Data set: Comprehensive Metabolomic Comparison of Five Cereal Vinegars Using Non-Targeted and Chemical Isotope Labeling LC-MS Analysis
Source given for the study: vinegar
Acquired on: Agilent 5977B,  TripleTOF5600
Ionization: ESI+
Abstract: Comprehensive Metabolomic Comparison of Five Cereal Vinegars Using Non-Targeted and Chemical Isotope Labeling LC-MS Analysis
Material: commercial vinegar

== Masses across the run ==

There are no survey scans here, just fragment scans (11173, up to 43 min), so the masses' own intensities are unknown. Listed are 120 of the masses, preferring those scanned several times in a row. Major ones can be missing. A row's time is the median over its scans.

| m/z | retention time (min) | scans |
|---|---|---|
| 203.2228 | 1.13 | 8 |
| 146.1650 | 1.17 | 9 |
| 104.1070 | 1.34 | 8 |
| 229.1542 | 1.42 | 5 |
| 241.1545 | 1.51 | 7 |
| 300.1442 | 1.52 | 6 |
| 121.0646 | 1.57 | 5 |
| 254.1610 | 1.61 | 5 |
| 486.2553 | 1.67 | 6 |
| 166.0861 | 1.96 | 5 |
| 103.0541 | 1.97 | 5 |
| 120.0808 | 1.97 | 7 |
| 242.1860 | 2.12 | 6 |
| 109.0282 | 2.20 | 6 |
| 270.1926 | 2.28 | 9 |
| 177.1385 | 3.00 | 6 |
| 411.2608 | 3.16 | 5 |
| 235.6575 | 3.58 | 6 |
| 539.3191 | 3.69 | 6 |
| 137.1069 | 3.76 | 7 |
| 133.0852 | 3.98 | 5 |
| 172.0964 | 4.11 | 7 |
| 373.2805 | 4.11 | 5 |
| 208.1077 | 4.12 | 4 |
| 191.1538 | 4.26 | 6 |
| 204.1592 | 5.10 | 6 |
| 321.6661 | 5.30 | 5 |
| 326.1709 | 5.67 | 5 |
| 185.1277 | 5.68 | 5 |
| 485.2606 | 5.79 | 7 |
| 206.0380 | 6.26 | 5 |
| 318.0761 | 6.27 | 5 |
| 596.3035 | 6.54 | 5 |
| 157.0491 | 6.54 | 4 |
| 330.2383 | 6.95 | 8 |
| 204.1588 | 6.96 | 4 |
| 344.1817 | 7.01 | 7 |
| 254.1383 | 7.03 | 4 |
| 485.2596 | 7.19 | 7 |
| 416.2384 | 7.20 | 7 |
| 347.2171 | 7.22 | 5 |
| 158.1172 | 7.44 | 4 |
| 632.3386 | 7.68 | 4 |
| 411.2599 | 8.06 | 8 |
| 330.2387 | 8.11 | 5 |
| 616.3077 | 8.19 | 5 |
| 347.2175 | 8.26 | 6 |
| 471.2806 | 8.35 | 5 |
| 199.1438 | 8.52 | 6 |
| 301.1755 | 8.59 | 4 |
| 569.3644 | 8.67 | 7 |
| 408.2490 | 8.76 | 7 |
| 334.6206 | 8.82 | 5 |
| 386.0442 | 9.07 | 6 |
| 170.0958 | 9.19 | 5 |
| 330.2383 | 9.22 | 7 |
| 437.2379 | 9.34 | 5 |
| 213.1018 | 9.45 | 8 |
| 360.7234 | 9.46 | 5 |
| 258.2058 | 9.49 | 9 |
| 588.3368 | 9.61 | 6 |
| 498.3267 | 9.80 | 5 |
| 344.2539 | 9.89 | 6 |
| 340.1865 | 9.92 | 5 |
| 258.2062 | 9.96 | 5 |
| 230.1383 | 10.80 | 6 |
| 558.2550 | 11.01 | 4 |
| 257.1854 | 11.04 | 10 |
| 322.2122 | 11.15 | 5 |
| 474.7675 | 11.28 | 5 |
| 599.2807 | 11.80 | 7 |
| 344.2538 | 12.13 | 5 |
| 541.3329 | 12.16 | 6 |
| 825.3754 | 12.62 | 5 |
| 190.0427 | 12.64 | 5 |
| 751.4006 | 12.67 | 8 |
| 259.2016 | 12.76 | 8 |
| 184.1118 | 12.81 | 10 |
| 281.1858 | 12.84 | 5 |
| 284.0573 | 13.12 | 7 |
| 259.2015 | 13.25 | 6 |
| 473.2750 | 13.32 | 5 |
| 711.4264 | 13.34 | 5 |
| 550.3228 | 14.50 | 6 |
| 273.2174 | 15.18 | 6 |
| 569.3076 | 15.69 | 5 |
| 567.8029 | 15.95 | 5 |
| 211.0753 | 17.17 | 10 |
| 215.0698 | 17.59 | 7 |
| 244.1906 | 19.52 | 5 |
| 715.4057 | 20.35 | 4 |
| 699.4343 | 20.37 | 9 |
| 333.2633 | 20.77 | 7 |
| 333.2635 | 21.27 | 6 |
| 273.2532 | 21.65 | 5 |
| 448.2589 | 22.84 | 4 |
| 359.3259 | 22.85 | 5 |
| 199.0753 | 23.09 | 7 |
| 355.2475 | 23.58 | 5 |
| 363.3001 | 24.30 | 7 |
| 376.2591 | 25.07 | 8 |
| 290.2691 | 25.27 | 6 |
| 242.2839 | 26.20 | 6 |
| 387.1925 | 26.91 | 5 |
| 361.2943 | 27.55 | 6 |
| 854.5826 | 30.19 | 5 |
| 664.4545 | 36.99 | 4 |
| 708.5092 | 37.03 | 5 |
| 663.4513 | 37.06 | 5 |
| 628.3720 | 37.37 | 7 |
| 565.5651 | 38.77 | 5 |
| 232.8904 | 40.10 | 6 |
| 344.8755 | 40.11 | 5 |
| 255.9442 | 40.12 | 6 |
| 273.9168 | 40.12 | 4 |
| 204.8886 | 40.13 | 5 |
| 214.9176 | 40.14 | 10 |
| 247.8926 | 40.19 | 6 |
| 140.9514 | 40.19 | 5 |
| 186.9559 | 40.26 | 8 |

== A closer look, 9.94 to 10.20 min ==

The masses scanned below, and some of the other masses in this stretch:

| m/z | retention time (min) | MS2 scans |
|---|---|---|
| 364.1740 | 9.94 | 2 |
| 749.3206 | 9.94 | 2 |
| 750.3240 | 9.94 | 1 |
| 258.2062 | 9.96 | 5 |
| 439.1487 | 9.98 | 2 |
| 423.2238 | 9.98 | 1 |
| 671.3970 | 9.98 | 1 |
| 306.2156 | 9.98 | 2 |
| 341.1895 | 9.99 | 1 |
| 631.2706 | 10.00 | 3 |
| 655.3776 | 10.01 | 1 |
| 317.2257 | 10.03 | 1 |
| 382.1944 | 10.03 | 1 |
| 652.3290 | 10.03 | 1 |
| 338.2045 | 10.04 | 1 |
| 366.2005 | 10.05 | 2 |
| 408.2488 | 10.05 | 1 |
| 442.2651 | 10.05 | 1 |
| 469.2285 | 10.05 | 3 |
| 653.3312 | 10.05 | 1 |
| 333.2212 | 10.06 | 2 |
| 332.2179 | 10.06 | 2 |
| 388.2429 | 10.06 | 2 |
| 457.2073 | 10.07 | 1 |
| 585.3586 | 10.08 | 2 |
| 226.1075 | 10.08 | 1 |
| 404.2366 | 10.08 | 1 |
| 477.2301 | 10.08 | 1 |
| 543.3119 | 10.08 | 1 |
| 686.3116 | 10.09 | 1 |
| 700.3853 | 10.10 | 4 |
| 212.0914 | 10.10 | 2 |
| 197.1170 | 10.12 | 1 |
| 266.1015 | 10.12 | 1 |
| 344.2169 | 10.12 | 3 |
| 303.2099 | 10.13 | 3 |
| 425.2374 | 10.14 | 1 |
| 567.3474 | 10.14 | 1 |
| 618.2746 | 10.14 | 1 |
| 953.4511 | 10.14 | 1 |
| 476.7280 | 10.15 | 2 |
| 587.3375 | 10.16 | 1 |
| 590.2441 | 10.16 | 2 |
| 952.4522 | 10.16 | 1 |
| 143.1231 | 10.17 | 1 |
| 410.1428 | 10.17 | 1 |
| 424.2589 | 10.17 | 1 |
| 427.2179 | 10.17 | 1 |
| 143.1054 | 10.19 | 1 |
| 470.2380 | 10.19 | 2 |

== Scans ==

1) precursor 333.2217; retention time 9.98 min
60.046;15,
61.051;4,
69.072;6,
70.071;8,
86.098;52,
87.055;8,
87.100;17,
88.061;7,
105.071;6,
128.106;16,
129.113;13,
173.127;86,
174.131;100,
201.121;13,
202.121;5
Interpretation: Ion formula probably C15H30N3O5+. What was isolated is the M+1 isotope of that ion.

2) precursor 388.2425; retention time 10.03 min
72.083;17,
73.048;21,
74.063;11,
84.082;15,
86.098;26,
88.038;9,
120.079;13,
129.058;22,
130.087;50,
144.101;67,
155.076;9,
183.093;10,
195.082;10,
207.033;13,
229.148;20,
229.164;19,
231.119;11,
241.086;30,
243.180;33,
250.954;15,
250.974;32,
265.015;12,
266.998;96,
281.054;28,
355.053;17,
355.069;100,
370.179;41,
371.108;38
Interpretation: By mass alone: 130.087 C6H12NO2+, 84.082 C5H10N+.

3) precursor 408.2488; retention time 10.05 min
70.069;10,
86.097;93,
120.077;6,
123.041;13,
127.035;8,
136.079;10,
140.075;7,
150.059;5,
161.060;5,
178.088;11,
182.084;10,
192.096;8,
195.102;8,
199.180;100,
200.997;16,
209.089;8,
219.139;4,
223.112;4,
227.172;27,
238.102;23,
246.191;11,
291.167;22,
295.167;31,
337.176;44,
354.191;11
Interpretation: Ion C21H34N3O5+, likely [M+H]+ of C21H33N3O5; structure open.
Annotated peaks:
- 86.097 = C5H12N+
- 120.077 = C3H10N3O2+
- 123.041 = C2H7N2O4+
- 161.060 = C10H9O2+
- 195.102 = C11H15O3+
- 199.180 = C11H23N2O+
- 219.139 = C14H19O2+ loss of C7H15N3O3
- 223.112 = C16H15O+
- 295.167 = C15H23N2O4+ loss of C6H11NO
- 337.176 = C17H25N2O5+ loss of C4H9N
Possible structures for C21H33N3O5 [M+H]+ (probability):
- Leu-Leu-Tyr, CC(C)CC(N)C(=O)NC(CC(C)C)C(=O)NC(Cc1ccc(O)cc1)C(=O)O (15%)
- Leu-Ile-Tyr, CCC(C)C(NC(=O)C(N)CC(C)C)C(=O)NC(Cc1ccc(O)cc1)C(=O)O (11%)
- Ile-Ile-Tyr, CCC(C)C(N)C(=O)NC(C(=O)NC(Cc1ccc(O)cc1)C(=O)O)C(C)CC (8%)
- Ile-Leu-Tyr, CCC(C)C(N)C(=O)NC(CC(C)C)C(=O)NC(Cc1ccc(O)cc1)C(=O)O (7%)
- other (59%)

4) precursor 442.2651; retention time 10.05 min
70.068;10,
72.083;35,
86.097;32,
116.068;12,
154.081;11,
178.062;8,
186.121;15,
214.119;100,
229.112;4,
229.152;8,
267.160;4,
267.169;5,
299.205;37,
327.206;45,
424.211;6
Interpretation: Ion C20H36N5O6+, likely [M+H]+ of C20H35N5O6; structure open.
Annotated peaks:
- 86.097 = C5H12N+
- 154.081 = C3H12N3O4+
- 178.062 = C8H8N3O2+
- 214.119 = C9H16N3O3+
- 267.160 = C15H23O4+ loss of C5H13N5O2

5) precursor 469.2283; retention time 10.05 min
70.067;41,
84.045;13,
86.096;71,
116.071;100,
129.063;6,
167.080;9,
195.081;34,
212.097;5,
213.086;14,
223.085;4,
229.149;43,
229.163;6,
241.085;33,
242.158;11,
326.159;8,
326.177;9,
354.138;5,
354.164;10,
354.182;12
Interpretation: Ion C21H33N4O8+, likely [M+H]+ of C21H32N4O8; structure open.
Annotated peaks:
- 84.045 = C4H6NO+
- 86.096 = C5H12N+
- 116.071 = C5H10NO2+
- 195.081 = C14H11O+
- 213.086 = C9H13N2O4+
- 326.159 = C16H24NO6+ loss of C5H9N3O2
- 326.177 = C20H24NO3+
- 354.182 = C20H24N3O3+
Possible structures for C21H34N4O9 [M+H-H2O]+ (probability):
- CCC(C)C(NC(=O)C(CCC(=O)O)NC(=O)C(N)CCC(=O)O)C(=O)N1CCCC1C(=O)O (in silico) (14%)
- other (86%)

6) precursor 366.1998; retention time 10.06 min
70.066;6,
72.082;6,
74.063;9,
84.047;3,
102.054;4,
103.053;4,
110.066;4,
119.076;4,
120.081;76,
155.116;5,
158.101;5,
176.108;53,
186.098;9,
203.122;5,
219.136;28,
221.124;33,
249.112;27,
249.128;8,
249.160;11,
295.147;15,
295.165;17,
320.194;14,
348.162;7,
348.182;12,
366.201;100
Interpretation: Ion C16H29N3NaO5+, likely [M+Na]+ of C16H29N3O5; structure open. This ion alone may not settle the call.
Annotated peaks:
- 70.066 = C4H8N+
- 72.082 = C4H10N+
- 102.054 = C4H8NO2+
- 103.053 = C8H7+
- 120.081 = C8H10N+
- 155.116 = C6H16N2NaO+
- 176.108 = C11H14NO+
- 320.194 = C15H27N3NaO3+ loss of CH2O2
- 366.201 = C16H29N3NaO5+ precursor

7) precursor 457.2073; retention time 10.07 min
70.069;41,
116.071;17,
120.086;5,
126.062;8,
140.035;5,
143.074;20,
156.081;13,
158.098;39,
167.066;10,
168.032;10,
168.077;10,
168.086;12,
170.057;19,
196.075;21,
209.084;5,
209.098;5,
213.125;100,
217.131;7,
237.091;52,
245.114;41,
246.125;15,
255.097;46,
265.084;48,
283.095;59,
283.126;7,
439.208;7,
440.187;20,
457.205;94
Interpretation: Tentative formulas, best first: C23H29N4O6+, score 0.10. By mass alone: 158.098 C11H12N+, 156.081 C11H10N+, 140.035 C6H6NO3+, 116.071 C5H10NO2+.

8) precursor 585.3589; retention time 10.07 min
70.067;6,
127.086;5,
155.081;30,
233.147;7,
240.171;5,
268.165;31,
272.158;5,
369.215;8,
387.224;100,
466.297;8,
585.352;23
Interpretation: Ion formula probably C27H49N6O8+. This ion alone may not settle the call.
Annotated peaks:
- 127.086 = C6H11N2O+
- 155.081 = C7H11N2O2+
- 240.171 = C12H22N3O2+
- 268.165 = C13H22N3O3+
- 272.158 = C7H22N5O6+
- 369.215 = C17H29N4O5+
- 387.224 = C17H31N4O6+ loss of C10H18N2O2

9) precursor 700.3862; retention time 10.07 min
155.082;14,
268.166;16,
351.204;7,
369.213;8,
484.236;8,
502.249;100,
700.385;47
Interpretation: Ion C31H54N7O11+, likely [M+H]+ of C31H53N7O11; structure open. Class: Carboxylic acids and derivatives.
Annotated peaks:
- 155.082 = C7H11N2O2+
- 268.166 = C13H22N3O3+
- 484.236 = C16H34N7O10+
- 700.385 = C31H54N7O11+ precursor

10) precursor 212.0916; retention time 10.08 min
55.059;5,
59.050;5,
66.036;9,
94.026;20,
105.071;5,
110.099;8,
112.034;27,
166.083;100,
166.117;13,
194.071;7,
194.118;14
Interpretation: Ion formula C10H14NO4+; adduct and structure open. This scan alone may not settle the call.

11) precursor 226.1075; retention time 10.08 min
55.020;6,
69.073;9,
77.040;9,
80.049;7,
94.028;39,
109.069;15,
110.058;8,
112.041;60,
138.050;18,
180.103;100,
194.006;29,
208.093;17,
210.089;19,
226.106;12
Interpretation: Ion formula probably C11H16NO4+. This spectrum alone may not be enough to confirm it.
Annotated peaks:
- 80.049 = C5H6N+ loss of C6H10O4
- 94.028 = C5H4NO+ loss of C6H12O3
- 180.103 = C10H14NO2+ loss of CH2O2
- 210.089 = C11H14O4+•
- 226.106 = C11H16NO4+ precursor

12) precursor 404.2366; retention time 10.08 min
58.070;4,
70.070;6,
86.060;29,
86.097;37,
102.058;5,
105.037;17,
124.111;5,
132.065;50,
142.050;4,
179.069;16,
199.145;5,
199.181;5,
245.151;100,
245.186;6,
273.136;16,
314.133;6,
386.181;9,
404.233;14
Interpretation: Ion formula probably C18H34N3O7+.
Annotated peaks:
- 86.060 = C4H8NO+
- 86.097 = C5H12N+
- 132.065 = C5H10NO3+
- 142.050 = C6H8NO3+
- 179.069 = C8H9N3O2+•
- 199.145 = C10H19N2O2+
- 199.181 = C11H23N2O+
- 245.151 = C11H21N2O4+ loss of C7H13NO3
- 245.186 = C12H25N2O3+ loss of C6H9NO4

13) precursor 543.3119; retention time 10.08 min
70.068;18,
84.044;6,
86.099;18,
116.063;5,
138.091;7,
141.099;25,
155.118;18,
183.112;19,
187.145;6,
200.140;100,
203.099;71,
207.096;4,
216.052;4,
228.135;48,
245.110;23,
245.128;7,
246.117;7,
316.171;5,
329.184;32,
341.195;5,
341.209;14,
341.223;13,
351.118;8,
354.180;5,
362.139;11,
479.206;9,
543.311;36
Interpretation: Ion C24H43N6O8+, likely [M+H]+ of C24H42N6O8; structure open. Class: Polypeptides.
Annotated peaks:
- 84.044 = C4H6NO+
- 155.118 = C8H15N2O+
- 187.145 = C9H19N2O2+
- 200.140 = C9H18N3O2+
- 216.052 = C9H6N5O2+
- 228.135 = C10H18N3O3+
- 245.110 = C5H17N4O7+
- 245.128 = C14H17N2O2+
- 316.171 = C10H26N3O8+
- 341.223 = C21H29N2O2+
- 543.311 = C24H43N6O8+ precursor

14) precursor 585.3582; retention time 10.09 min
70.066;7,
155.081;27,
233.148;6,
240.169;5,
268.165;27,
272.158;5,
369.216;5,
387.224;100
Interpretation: Ion formula probably C27H49N6O8+. This ion alone may not settle the call.
Annotated peaks:
- 70.066 = C4H8N+
- 155.081 = C7H11N2O2+
- 268.165 = C13H22N3O3+
- 272.158 = C7H22N5O6+
- 369.216 = C17H29N4O5+
- 387.224 = C17H31N4O6+ loss of C10H18N2O2

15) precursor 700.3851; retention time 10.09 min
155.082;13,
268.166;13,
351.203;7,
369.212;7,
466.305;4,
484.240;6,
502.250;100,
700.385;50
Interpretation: Ion C31H54N7O11+, likely [M+H]+ of C31H53N7O11; structure open. Class: Carboxylic acids and derivatives.
Annotated peaks:
- 155.082 = C7H11N2O2+
- 268.166 = C13H22N3O3+
- 700.385 = C31H54N7O11+ precursor

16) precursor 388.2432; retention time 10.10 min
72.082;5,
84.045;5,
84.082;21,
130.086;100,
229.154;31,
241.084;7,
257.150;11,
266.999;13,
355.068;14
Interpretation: Ion C18H34N3O6+, likely [M+H]+ of C18H33N3O6; structure open. Class: Carboxylic acids and derivatives.
Annotated peaks:
- 84.045 = C4H6NO+
- 84.082 = C5H10N+
- 130.086 = C6H12NO2+
- 229.154 = C11H21N2O3+ loss of C7H13NO3
- 257.150 = C12H21N2O4+ loss of C6H13NO2

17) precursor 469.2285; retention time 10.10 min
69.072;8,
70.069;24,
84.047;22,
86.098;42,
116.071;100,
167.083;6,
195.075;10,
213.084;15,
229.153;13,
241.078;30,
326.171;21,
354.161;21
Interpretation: Ion C21H33N4O8+, likely [M+H]+ of C21H32N4O8; structure open. Class: Polypeptides.
Annotated peaks:
- 116.071 = C5H10NO2+
- 213.084 = C4H13N4O6+
- 326.171 = C15H24N3O5+ loss of C6H9NO3
Possible structures for C21H34N4O9 [M+H-H2O]+ (probability):
- CCC(C)C(NC(=O)C(CCC(=O)O)NC(=O)C(N)CCC(=O)O)C(=O)N1CCCC1C(=O)O (in silico) (14%)
- other (86%)

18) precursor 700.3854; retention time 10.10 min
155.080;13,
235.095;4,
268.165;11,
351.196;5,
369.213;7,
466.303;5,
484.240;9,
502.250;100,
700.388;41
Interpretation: Ion C31H54N7O11+, likely [M+H]+ of C31H53N7O11; structure open. Class: Carboxylic acids and derivatives.
Annotated peaks:
- 155.080 = C5H9N5O+•
- 268.165 = C13H22N3O3+
- 700.388 = C31H54N7O11+ precursor

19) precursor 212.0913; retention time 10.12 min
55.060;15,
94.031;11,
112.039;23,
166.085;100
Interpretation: Ion C10H14NO4+, likely [M+H]+ of C10H13NO4; structure open.
Annotated peaks:
- 112.039 = C5H6NO2+ loss of C5H8O2
- 166.085 = C9H12NO2+ loss of CH2O2

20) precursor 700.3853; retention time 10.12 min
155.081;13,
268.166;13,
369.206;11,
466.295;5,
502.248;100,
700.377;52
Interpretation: Not annotated.

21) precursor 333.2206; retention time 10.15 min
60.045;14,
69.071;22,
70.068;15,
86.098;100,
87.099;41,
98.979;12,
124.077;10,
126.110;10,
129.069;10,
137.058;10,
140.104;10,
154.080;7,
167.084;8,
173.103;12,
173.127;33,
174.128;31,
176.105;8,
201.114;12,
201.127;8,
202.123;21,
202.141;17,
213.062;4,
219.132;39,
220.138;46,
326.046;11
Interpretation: By mass alone: 124.077 C7H10NO+, 60.045 C2H6NO+.

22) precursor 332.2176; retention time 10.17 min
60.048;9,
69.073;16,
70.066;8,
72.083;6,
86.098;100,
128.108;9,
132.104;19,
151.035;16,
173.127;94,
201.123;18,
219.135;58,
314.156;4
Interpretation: Ion formula probably C15H30N3O5+. This spectrum alone may not be enough to confirm it. Some main peaks are unassigned, so the spectrum may be mixed.

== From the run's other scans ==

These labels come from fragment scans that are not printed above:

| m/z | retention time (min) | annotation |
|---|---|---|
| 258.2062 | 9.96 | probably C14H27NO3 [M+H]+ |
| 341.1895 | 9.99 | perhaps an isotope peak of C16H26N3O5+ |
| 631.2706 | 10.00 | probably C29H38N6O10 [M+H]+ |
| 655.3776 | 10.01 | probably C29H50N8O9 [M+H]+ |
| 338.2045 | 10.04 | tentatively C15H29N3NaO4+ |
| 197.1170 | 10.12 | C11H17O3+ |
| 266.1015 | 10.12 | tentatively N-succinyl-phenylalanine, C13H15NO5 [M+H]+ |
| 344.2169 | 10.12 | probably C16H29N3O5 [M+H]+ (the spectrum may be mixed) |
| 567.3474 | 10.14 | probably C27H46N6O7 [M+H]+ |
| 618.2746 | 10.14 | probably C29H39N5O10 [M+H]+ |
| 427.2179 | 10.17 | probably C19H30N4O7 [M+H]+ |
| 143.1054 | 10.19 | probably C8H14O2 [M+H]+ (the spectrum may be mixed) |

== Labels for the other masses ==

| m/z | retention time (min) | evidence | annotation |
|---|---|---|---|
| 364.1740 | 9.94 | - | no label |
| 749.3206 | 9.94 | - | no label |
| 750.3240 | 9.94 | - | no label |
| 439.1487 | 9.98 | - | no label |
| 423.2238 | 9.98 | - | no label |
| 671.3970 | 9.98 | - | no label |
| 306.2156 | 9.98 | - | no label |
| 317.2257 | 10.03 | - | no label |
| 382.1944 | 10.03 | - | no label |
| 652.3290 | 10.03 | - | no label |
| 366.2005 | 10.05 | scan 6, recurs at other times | probably C16H29N3O5 [M+Na]+ (perhaps background, or a peak's tail) |
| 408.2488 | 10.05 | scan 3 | probably C21H33N3O5 [M+H]+ |
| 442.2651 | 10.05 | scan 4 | probably C20H35N5O6 [M+H]+ |
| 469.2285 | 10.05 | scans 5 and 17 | probably C21H32N4O8 [M+H]+ |
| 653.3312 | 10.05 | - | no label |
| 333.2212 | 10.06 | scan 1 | perhaps an isotope peak of C15H30N3O5+ |
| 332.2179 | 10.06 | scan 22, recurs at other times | tentatively C15H30N3O5+ (the spectrum may be mixed) (perhaps background, or a peak's tail) |
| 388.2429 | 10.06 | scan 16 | probably C18H33N3O6 [M+H]+ |
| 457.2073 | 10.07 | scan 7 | no label |
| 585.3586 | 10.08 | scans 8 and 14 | tentatively C27H49N6O8+ |
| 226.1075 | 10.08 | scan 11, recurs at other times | tentatively C11H16NO4+ (perhaps background, or a peak's tail) |
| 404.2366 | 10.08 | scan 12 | tentatively C18H34N3O7+ |
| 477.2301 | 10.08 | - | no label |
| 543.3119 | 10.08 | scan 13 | probably C24H42N6O8 [M+H]+ |
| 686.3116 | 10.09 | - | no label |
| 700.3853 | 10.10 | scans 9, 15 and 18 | probably C31H53N7O11 [M+H]+ |
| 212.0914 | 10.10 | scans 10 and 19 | probably C10H13NO4 [M+H]+ |
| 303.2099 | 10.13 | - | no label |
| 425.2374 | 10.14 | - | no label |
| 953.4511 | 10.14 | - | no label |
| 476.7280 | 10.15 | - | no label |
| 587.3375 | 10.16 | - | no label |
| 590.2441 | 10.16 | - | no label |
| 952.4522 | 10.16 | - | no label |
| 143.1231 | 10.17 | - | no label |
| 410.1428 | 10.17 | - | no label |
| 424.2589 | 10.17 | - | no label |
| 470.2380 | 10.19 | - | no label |